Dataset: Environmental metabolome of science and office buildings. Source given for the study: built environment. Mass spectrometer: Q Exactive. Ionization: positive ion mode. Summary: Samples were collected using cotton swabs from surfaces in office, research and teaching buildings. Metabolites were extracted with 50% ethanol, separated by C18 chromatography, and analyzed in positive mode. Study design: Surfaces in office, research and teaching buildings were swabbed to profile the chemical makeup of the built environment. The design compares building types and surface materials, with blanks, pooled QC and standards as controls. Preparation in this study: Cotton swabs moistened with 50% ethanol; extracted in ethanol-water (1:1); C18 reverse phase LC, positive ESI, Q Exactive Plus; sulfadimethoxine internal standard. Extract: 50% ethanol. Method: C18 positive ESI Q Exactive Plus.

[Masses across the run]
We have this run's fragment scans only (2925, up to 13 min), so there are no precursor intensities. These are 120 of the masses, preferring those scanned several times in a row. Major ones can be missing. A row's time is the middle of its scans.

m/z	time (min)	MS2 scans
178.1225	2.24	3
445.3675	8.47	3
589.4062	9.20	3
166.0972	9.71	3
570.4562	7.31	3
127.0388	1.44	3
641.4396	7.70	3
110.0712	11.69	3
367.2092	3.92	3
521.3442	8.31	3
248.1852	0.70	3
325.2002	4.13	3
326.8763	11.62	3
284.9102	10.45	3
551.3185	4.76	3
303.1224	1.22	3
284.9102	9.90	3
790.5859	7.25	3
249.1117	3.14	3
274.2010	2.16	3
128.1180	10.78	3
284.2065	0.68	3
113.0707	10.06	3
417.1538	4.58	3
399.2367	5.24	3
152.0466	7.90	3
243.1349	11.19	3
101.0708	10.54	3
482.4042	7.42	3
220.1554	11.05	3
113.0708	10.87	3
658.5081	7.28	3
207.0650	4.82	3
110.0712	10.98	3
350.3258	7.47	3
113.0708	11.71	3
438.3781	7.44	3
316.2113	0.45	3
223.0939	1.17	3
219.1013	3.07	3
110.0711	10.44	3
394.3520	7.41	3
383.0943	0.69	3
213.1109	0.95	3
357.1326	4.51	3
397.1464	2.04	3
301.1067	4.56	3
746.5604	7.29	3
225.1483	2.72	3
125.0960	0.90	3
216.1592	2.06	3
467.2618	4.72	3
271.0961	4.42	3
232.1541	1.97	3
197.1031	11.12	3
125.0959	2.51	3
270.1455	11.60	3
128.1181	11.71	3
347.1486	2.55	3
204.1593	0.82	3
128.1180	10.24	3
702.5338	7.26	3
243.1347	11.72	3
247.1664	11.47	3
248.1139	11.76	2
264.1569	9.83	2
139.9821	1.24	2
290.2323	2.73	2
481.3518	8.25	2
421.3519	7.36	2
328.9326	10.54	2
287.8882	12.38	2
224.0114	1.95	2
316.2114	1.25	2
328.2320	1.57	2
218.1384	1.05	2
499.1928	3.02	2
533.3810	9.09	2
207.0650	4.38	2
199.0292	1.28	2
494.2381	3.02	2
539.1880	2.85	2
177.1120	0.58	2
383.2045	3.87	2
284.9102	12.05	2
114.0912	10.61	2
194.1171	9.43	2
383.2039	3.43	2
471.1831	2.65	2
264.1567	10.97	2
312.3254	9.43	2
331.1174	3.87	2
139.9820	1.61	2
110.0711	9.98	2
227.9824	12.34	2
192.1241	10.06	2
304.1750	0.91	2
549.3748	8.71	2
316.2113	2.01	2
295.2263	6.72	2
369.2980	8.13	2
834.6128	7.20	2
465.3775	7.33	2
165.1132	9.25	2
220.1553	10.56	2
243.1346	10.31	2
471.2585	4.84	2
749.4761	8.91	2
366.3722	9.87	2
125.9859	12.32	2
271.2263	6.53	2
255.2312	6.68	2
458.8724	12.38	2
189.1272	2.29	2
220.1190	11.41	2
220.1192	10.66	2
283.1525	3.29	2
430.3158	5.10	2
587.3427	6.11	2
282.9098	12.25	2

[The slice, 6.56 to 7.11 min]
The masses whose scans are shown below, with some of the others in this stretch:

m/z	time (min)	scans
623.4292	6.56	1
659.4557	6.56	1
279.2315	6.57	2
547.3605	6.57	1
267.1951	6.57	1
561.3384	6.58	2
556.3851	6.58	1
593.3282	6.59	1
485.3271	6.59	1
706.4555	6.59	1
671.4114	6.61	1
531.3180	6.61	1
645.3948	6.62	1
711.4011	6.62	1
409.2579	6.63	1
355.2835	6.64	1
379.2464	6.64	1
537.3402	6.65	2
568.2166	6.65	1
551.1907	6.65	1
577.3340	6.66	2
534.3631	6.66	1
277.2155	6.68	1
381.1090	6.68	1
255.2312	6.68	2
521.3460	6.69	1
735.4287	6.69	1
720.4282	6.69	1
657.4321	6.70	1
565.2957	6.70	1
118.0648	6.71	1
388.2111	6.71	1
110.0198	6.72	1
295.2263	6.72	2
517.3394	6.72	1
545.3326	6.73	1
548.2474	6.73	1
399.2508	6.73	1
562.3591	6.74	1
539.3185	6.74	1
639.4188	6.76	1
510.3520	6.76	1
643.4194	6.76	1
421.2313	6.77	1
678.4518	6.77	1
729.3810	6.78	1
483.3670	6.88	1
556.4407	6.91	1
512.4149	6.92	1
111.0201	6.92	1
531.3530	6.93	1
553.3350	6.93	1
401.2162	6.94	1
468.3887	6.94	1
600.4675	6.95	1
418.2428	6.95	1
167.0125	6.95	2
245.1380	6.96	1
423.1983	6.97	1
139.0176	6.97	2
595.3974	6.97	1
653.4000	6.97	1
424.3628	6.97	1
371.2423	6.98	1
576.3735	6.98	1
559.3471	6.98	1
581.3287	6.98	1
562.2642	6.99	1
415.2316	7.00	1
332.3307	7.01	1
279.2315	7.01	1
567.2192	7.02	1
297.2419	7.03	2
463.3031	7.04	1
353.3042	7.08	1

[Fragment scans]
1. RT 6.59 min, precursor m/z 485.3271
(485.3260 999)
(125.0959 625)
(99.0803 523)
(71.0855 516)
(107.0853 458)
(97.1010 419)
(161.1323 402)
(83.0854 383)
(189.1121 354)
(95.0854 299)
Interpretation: Composition C30H45O5+; not identified further.
Peak assignments: 71.0855 = C5H11+ | 83.0854 = C6H11+ | 95.0854 = C7H11+ | 97.1010 = C7H13+ | 99.0803 = C6H11O+ | 107.0853 = C8H11+ | 161.1323 = C12H17+ | 189.1121 = C9H17O4+ | 485.3260 = C30H45O5+ precursor

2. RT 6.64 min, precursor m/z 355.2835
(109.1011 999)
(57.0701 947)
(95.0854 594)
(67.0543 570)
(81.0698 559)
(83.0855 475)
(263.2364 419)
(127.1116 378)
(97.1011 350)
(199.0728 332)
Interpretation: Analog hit: MG 18:1 | [M+H]+ | delta -2.0157 | -H2. Likely C21H38O4, observed as [M+H]+. The scaffold is a hypothesis.
Peak assignments: 57.0701 = C4H9+ | 67.0543 = C5H7+ | 81.0698 = C6H9+ | 83.0855 = C6H11+ | 95.0854 = C7H11+ | 97.1011 = C7H13+ | 109.1011 = C8H13+ | 263.2364 = C18H31O+

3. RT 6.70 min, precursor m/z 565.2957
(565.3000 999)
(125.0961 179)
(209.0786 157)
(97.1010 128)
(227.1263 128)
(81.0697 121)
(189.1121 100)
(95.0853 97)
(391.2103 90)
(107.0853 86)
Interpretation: Low-mass fragments fit 107.0853 C8H11+, 97.1010 C7H13+, 95.0853 C7H11+, 81.0697 C6H9+.

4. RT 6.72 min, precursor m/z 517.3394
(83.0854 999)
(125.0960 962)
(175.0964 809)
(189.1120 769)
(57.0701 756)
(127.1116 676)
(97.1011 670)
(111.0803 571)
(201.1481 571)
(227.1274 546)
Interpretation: Ranked ion formulas (unconfirmed): C26H50N2O6P+, score 0.18. Low-mass fragments fit 127.1116 C8H15O+, 111.0803 C7H11O+, 97.1011 C7H13+, 83.0854 C6H11+, 57.0701 C4H9+.

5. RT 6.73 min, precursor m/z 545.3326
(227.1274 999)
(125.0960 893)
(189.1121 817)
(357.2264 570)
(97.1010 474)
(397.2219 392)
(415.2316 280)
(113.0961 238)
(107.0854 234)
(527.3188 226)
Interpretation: Tentative composition C28H49O10+.
Peak assignments: 97.1010 = C7H13+ | 107.0854 = C8H11+ | 113.0961 = C7H13O+ | 189.1121 = C9H17O4+ | 227.1274 = C12H19O4+ | 357.2264 = C19H33O6+ | 397.2219 = C21H33O7+ | 415.2316 = C21H35O8+ | 527.3188 = C28H47O9+

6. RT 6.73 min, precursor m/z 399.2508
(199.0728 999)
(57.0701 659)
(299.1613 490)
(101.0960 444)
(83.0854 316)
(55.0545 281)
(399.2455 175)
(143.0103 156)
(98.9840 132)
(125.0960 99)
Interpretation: Likely Tri(butoxyethyl)phosphate, CCCCOCCOP(=O)(OCCOCCCC)OCCOCCCC (C18H39O7P, [M+H]+). Class: Organic phosphoric acids and derivatives.
Chance of each structure for C18H39O7P [M+H]+: 78% Tri(butoxyethyl)phosphate, CCCCOCCOP(=O)(OCCOCCCC)OCCOCCCC | 22% not listed
Peak assignments: 55.0545 = C4H7+ | 57.0701 = C4H9+ (*CCCC) | 83.0854 = C6H11+ | 98.9840 = H4O4P+ | 101.0960 = C6H13O+ (*CCOCCCC) | 143.0103 = C2H8O5P+ | 199.0728 = C6H16O5P+ | 299.1613 = C12H28O6P+ (*OP(=O)(OCCOCCCC)OCCOCCCC) | 399.2455 = C18H40O7P+ precursor

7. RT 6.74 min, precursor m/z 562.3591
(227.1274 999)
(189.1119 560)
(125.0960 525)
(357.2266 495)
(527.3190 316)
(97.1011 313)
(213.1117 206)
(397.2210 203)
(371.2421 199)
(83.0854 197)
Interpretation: Tentative composition C28H52NO10+.
Peak assignments: 83.0854 = C6H11+ | 97.1011 = C7H13+ | 189.1119 = C9H17O4+ | 213.1117 = C11H17O4+ | 227.1274 = C12H19O4+ | 357.2266 = C19H33O6+ | 371.2421 = C20H35O6+ | 527.3190 = C28H47O9+

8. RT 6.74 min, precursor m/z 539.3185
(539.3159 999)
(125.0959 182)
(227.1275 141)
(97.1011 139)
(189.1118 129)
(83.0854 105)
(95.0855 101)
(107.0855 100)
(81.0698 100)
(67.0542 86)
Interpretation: Tentative composition C27H48NaO9+.
Peak assignments: 67.0542 = C5H7+ | 81.0698 = C6H9+ | 83.0854 = C6H11+ | 95.0855 = C7H11+ | 97.1011 = C7H13+ | 107.0855 = C8H11+ | 189.1118 = C9H17O4+ | 227.1275 = C12H19O4+ | 539.3159 = C27H48NaO9+ precursor

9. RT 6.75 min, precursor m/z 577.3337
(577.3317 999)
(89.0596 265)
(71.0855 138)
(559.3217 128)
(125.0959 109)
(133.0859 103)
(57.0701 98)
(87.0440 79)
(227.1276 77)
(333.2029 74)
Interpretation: Ranked ion formulas (unconfirmed): C30H50NaO9+, score 0.77. The first would be C30H50O9 as [M+Na]+. If C30H50NaO9+: fragment formulas: 559.3217 C30H48NaO8+, 333.2029 C18H30NaO4+, 227.1276 C12H19O4+, 133.0859 C6H13O3+, 89.0596 C4H9O2+, 87.0440 C4H7O2+, 71.0855 C5H11+, 57.0701 C4H9+.

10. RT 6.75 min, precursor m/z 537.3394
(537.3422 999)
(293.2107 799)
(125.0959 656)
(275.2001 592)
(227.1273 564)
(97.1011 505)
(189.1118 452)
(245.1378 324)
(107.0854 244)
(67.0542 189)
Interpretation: Tentatively CC(C)(C)CC(C)(C)c1ccc(OCCOCCOCCOCCOCCOCCOCCO)cc1 (C28H50O8, [M+Na]+). Another ion of the same compound would help confirm this.
Peak assignments: 67.0542 = C5H7+ | 97.1011 = C7H13+ | 107.0854 = C8H11+ | 189.1118 = C9H17O4+ | 227.1273 = C12H19O4+ | 245.1378 = C12H21O5+ | 275.2001 = C18H27O2+ | 293.2107 = C18H29O3+ | 537.3422 = C28H50NaO8+ precursor

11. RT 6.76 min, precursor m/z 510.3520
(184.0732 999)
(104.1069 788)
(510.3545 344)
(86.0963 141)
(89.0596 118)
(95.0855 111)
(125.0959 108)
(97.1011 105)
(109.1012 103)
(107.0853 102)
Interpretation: Low-mass fragments fit 109.1012 C8H13+, 107.0853 C8H11+, 104.1069 C5H14NO+, 97.1011 C7H13+, 95.0855 C7H11+, 89.0596 C4H9O2+, 86.0963 C5H12N+.

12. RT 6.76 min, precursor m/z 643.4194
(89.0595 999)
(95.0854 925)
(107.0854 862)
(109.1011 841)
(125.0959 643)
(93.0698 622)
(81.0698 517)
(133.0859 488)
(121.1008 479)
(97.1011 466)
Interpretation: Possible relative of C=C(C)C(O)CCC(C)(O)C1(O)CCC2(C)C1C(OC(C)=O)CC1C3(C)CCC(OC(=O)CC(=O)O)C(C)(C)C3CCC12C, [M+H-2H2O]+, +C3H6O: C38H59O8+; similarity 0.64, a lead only. Ranked ion formulas (unconfirmed): C38H59O8+, score 0.85. The first would be C38H58O8 as [M+H]+. If C38H59O8+: peaks explained: 109.1011 C8H13+, 107.0854 C8H11+, 97.1011 C7H13+, 95.0854 C7H11+, 93.0698 C7H9+, 81.0698 C6H9+.

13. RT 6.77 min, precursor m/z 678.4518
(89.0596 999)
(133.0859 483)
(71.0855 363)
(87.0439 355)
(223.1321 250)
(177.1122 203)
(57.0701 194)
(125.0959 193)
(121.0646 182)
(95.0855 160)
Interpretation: Low-mass fragments fit 133.0859 C6H13O3+, 121.0646 C8H9O+, 95.0855 C7H11+, 89.0596 C4H9O2+, 87.0439 C4H7O2+, 71.0855 C5H11+, 57.0701 C4H9+.

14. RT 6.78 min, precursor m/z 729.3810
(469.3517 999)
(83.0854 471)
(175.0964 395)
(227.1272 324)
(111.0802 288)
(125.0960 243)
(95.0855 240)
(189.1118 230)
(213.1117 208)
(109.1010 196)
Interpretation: Ranked ion formulas (unconfirmed): C38H58NaO12+, score 0.19; C40H57O12+, score 0.17. Low-mass fragments fit 111.0802 C7H11O+, 109.1010 C8H13+, 95.0855 C7H11+, 83.0854 C6H11+.

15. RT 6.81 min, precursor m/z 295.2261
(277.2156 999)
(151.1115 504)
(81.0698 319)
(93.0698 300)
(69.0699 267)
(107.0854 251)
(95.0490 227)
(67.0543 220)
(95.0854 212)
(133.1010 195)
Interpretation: C18H31O3+; most likely C18H30O3 as [M+H]+. No structure assigned.
Peak assignments: 67.0543 = C5H7+ | 69.0699 = C5H9+ | 81.0698 = C6H9+ | 93.0698 = C7H9+ | 95.0490 = C6H7O+ | 95.0854 = C7H11+ | 107.0854 = C8H11+ | 133.1010 = C10H13+ | 151.1115 = C10H15O+ | 277.2156 = C18H29O2+

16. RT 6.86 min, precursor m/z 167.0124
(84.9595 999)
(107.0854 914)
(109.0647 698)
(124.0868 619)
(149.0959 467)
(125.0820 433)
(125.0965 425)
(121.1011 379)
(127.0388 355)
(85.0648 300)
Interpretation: Probably not a sample metabolite as such: calcium adduct ion, CaC5H7N2O2+. A better scan would help confirm this.

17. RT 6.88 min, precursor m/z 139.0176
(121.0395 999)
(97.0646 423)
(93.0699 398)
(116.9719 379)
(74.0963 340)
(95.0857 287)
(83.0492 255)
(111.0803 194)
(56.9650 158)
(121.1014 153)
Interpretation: Unknown.

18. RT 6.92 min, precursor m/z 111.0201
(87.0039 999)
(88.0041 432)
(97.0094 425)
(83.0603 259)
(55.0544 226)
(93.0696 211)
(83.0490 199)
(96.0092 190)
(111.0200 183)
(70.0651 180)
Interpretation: Unknown.

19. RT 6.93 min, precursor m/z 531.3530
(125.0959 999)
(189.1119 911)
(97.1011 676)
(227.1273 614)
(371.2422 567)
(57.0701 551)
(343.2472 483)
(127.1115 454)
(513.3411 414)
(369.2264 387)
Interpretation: Tentative composition C28H51O9+.
Peak assignments: 57.0701 = C4H9+ | 97.1011 = C7H13+ | 127.1115 = C8H15O+ | 189.1119 = C9H17O4+ | 227.1273 = C12H19O4+ | 343.2472 = C19H35O5+ | 369.2264 = C20H33O6+ | 371.2422 = C20H35O6+ | 513.3411 = C28H49O8+

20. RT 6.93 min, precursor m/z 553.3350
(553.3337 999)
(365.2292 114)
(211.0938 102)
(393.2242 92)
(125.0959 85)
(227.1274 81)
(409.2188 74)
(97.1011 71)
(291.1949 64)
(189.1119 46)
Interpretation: Tentative composition C28H50NaO9+.
Peak assignments: 97.1011 = C7H13+ | 189.1119 = C9H17O4+ | 211.0938 = C9H16NaO4+ | 227.1274 = C12H19O4+ | 291.1949 = C18H27O3+ | 365.2292 = C19H34NaO5+ | 393.2242 = C20H34NaO6+ | 409.2188 = C20H34NaO7+ | 553.3337 = C28H50NaO9+ precursor

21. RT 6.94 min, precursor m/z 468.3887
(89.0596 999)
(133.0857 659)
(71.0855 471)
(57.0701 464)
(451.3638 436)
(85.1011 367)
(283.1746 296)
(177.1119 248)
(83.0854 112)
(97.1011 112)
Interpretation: [M+NH4]+ of C24H50O7; a weak lead is Hexaethylene glycol monododecyl ether, CCCCCCCCCCCCOCCOCCOCCOCCOCCOCCO or something close to it. Class: Organooxygen compounds.
Peak assignments: 57.0701 = C4H9+ | 71.0855 = C5H11+ | 83.0854 = C6H11+ | 85.1011 = C6H13+ | 97.1011 = C7H13+ | 283.1746 = C12H27O7+ | 451.3638 = C24H51O7+

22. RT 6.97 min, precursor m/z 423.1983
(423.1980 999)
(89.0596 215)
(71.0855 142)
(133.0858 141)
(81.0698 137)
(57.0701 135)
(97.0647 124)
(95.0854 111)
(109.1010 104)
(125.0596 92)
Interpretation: C20H32NaO8+; most likely C20H32O8 as [M+Na]+. No structure assigned. Another ion of the same compound would help confirm this.
Peak assignments: 57.0701 = C4H9+ | 71.0855 = C5H11+ | 81.0698 = C6H9+ | 89.0596 = C4H9O2+ | 95.0854 = C7H11+ | 97.0647 = C6H9O+ | 109.1010 = C8H13+ | 125.0596 = C7H9O2+ | 133.0858 = C6H13O3+ | 423.1980 = C20H32NaO8+ precursor

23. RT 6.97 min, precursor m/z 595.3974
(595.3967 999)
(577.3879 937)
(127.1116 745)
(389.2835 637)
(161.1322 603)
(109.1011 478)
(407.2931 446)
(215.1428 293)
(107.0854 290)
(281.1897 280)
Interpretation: Neutral losses: H2O to 577.3879. Low-mass fragments fit 161.1322 C12H17+, 127.1116 C8H15O+, 109.1011 C8H13+, 107.0854 C8H11+.

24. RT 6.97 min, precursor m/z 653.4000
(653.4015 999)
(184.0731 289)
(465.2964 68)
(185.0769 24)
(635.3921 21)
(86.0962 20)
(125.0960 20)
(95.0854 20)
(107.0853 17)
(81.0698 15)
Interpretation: Precursor ion composition C34H57N2O10+; no structure assigned.
Peak assignments: 81.0698 = C6H9+ | 86.0962 = C5H12N+ | 95.0854 = C7H11+ | 107.0853 = C8H11+ | 465.2964 = C25H41N2O6+ | 653.4015 = C34H57N2O10+ precursor

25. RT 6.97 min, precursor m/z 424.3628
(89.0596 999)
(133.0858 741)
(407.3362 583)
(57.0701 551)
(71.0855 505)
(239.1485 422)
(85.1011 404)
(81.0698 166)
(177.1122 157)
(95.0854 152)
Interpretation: [M+NH4]+ of C22H46O6; a weak lead is Laureth-5, CCCCCCCCCCCCOCCOCCOCCOCCOCCO or something close to it. Class: Organooxygen compounds.
Peak assignments: 57.0701 = C4H9+ | 71.0855 = C5H11+ | 81.0698 = C6H9+ | 85.1011 = C6H13+ | 95.0854 = C7H11+ | 239.1485 = C10H23O6+ | 407.3362 = C22H47O6+

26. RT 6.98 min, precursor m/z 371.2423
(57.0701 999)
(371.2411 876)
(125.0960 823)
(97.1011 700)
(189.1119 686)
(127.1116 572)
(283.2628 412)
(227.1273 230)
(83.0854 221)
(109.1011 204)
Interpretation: Tentative composition C20H35O6+.
Peak assignments: 57.0701 = C4H9+ | 83.0854 = C6H11+ | 97.1011 = C7H13+ | 109.1011 = C8H13+ | 127.1116 = C8H15O+ | 189.1119 = C9H17O4+ | 227.1273 = C12H19O4+ | 283.2628 = C18H35O2+ | 371.2411 = C20H35O6+ precursor

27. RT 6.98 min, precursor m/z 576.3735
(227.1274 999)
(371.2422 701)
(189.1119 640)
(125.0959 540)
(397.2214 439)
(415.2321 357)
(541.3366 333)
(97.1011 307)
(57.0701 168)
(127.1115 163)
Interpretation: Tentative composition C29H54NO10+.
Peak assignments: 57.0701 = C4H9+ | 97.1011 = C7H13+ | 127.1115 = C8H15O+ | 189.1119 = C9H17O4+ | 227.1274 = C12H19O4+ | 371.2422 = C20H35O6+ | 415.2321 = C21H35O8+ | 541.3366 = C29H49O9+

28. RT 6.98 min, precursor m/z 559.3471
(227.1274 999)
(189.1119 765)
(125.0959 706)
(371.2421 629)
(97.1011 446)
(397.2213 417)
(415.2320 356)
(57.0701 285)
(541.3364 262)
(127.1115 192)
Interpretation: Tentative composition C29H51O10+.
Peak assignments: 57.0701 = C4H9+ | 97.1011 = C7H13+ | 127.1115 = C8H15O+ | 189.1119 = C9H17O4+ | 227.1274 = C12H19O4+ | 371.2421 = C20H35O6+ | 397.2213 = C21H33O7+ | 415.2320 = C21H35O8+ | 541.3364 = C29H49O9+

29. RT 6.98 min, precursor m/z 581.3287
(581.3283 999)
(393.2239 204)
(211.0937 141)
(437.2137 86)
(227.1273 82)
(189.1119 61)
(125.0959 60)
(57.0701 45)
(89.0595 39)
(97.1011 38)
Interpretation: Tentative composition C29H50NaO10+.
Peak assignments: 57.0701 = C4H9+ | 89.0595 = C4H9O2+ | 97.1011 = C7H13+ | 189.1119 = C9H17O4+ | 211.0937 = C9H16NaO4+ | 227.1273 = C12H19O4+ | 393.2239 = C20H34NaO6+ | 437.2137 = C21H34NaO8+ | 581.3283 = C29H50NaO10+ precursor

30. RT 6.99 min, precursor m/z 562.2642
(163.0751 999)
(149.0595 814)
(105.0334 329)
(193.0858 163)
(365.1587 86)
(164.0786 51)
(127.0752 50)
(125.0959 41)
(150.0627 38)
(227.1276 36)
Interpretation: C29H40NO10+; most likely C29H36O10 as [M+NH4]+. No structure assigned.
Peak assignments: 105.0334 = C7H5O+ | 127.0752 = C7H11O2+ | 149.0595 = C9H9O2+ | 163.0751 = C10H11O2+ | 193.0858 = C11H13O3+ | 365.1587 = C19H25O7+

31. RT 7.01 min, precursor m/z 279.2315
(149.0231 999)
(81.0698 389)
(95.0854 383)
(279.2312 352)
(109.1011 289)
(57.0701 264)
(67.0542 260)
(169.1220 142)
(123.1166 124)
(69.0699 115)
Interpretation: Composition C18H31O2+; not identified further.
Peak assignments: 57.0701 = C4H9+ | 67.0542 = C5H7+ | 69.0699 = C5H9+ | 81.0698 = C6H9+ | 95.0854 = C7H11+ | 109.1011 = C8H13+ | 123.1166 = C9H15+ | 169.1220 = C10H17O2+ | 279.2312 = C18H31O2+ precursor

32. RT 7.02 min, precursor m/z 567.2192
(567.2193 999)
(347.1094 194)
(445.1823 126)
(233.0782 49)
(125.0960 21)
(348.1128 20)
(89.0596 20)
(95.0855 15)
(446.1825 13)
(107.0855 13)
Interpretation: Comes out with scan 30, and together they fit one molecule, C29H36O10, as [M+NH4]+ there and [M+Na]+ here. That would make the ion C29H36NaO10+.
Chance of each structure for C29H36O10 [M+Na]+: 46% 10-Deacetylbaccatin III, CC(=O)OC12COC1CC(O)C1(C)C(=O)C(O)C3=C(C)C(O)CC(O)(C(OC(=O)c4ccccc4)C21)C3(C)C | 7% C=C(C)C12OC3(C)OC1C1C(O)C(C)(O)C(O)C4(O)C(O)C(C)=CC4C1(O3)C(C)C2OC(=O)c1ccccc1 | 47% not listed
Peak assignments: 89.0596 = C4H9O2+ | 95.0855 = C7H11+ | 107.0855 = C8H11+ | 233.0782 = C11H14NaO4+ | 347.1094 = C16H20NaO7+ | 445.1823 = C22H30NaO8+ | 567.2193 = C29H36NaO10+ precursor

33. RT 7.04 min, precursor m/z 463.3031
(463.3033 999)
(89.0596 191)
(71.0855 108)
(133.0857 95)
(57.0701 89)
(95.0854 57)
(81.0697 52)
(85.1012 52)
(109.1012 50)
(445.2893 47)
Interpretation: Tentative composition C25H44NaO6+. Another ion of the same compound would help confirm this.
Peak assignments: 57.0701 = C4H9+ | 71.0855 = C5H11+ | 81.0697 = C6H9+ | 85.1012 = C6H13+ | 95.0854 = C7H11+ | 109.1012 = C8H13+ | 463.3033 = C25H44NaO6+ precursor

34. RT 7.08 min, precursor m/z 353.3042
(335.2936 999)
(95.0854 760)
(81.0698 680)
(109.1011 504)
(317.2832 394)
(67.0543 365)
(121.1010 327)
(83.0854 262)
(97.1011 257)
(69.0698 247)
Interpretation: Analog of FA 18:2;O; mass difference +56.0626, +C4H8. Likely C22H40O3, observed as [M+H]+. Probably C4H8 more (longer chain); the site is not known. Treat the relationship as a lead only.
Peak assignments: 67.0543 = C5H7+ | 69.0698 = C5H9+ | 81.0698 = C6H9+ | 83.0854 = C6H11+ | 95.0854 = C7H11+ | 97.1011 = C7H13+ | 109.1011 = C8H13+ | 317.2832 = C22H37O+ | 335.2936 = C22H39O2+

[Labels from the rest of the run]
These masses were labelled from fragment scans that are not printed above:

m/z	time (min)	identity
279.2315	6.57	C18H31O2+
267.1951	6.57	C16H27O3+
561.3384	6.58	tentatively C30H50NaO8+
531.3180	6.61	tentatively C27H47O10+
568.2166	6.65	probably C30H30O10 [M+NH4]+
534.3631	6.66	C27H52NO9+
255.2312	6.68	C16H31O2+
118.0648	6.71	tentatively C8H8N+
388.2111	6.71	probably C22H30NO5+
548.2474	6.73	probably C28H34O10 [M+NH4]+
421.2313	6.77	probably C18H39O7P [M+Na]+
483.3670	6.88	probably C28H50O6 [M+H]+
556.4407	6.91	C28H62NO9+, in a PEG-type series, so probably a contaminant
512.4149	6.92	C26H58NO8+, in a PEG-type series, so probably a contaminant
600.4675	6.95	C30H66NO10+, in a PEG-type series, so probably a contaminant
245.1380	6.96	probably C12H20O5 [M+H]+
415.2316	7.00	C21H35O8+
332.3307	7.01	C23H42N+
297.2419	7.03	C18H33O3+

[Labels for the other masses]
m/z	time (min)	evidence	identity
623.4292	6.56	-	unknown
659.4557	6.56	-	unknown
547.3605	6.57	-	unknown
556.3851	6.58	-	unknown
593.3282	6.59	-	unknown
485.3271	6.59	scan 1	C30H45O5+
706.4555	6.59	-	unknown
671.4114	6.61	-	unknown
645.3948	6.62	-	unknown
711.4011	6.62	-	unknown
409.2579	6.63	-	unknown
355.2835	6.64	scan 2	probably C21H38O4 [M+H]+
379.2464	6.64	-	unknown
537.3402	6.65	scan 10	tentatively CC(C)(C)CC(C)(C)c1ccc(OCCOCCOCCOCCOCCOCCOCCO)cc1, C28H50O8 [M+Na]+, usually a lab contaminant
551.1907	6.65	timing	probably [M+H]+ of the molecule that gives 568.2166 (C30H30O10)
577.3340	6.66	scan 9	unknown
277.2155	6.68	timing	probably [M+H-H2O]+ of the molecule that gives 295.2263 (C18H30O3)
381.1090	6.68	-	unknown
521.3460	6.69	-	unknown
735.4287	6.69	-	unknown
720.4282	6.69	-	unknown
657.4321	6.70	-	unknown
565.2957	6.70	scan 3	unknown
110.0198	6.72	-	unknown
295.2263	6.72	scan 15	probably C18H30O3 [M+H]+
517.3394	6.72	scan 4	unknown
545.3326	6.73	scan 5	tentatively C28H49O10+
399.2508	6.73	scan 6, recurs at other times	likely Tri(butoxyethyl)phosphate, C18H39O7P [M+H]+, usually a lab contaminant (perhaps background, or a peak's tail)
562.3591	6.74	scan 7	tentatively C28H52NO10+
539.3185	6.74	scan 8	tentatively C27H48NaO9+
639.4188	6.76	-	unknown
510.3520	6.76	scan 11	unknown
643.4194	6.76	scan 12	unknown
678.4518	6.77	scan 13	unknown
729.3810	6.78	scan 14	unknown
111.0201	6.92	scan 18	unknown
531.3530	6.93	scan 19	tentatively C28H51O9+
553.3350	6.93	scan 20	tentatively C28H50NaO9+
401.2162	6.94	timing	probably [M+H]+ of the molecule that gives 423.1983 (C20H32O8)
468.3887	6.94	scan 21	tentatively Hexaethylene glycol monododecyl ether or an isomer, C24H50O7 [M+NH4]+, usually a lab contaminant
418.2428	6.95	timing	probably [M+NH4]+ of the molecule that gives 423.1983 (C20H32O8)
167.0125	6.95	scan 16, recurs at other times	probably a calcium adduct ion (perhaps background, or a peak's tail)
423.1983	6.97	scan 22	probably C20H32O8 [M+Na]+
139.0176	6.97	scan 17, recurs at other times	unknown (perhaps background, or a peak's tail)
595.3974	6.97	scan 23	unknown
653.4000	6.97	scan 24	C34H57N2O10+
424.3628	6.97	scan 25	tentatively Laureth-5 or an isomer, C22H46O6 [M+NH4]+, usually a lab contaminant
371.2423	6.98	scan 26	tentatively C20H35O6+
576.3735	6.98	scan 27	tentatively C29H54NO10+
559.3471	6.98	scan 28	tentatively C29H51O10+
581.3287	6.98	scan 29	tentatively C29H50NaO10+
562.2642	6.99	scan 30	probably C29H36O10 [M+NH4]+
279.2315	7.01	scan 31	C18H31O2+
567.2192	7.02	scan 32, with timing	probably [M+Na]+ of the molecule that gives 562.2642 (C29H36O10)
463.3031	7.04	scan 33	tentatively C25H44NaO6+
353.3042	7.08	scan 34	probably C22H40O3 [M+H]+

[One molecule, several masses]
- At 6.65 min, 2 masses probably come from one molecule, C30H30O10: 568.2166 [M+NH4]+ and 551.1907 [M+H]+.
- At 6.72 min, 2 masses probably come from one molecule, C18H30O3: 295.2263 [M+H]+ and 277.2155 [M+H-H2O]+.
- At 6.97 min, 3 masses probably come from one molecule, C20H32O8: 423.1983 [M+Na]+, 401.2162 [M+H]+ and 418.2428 [M+NH4]+.
- At 6.99 min, 2 masses probably come from one molecule, C29H36O10: 562.2642 [M+NH4]+ and 567.2192 [M+Na]+.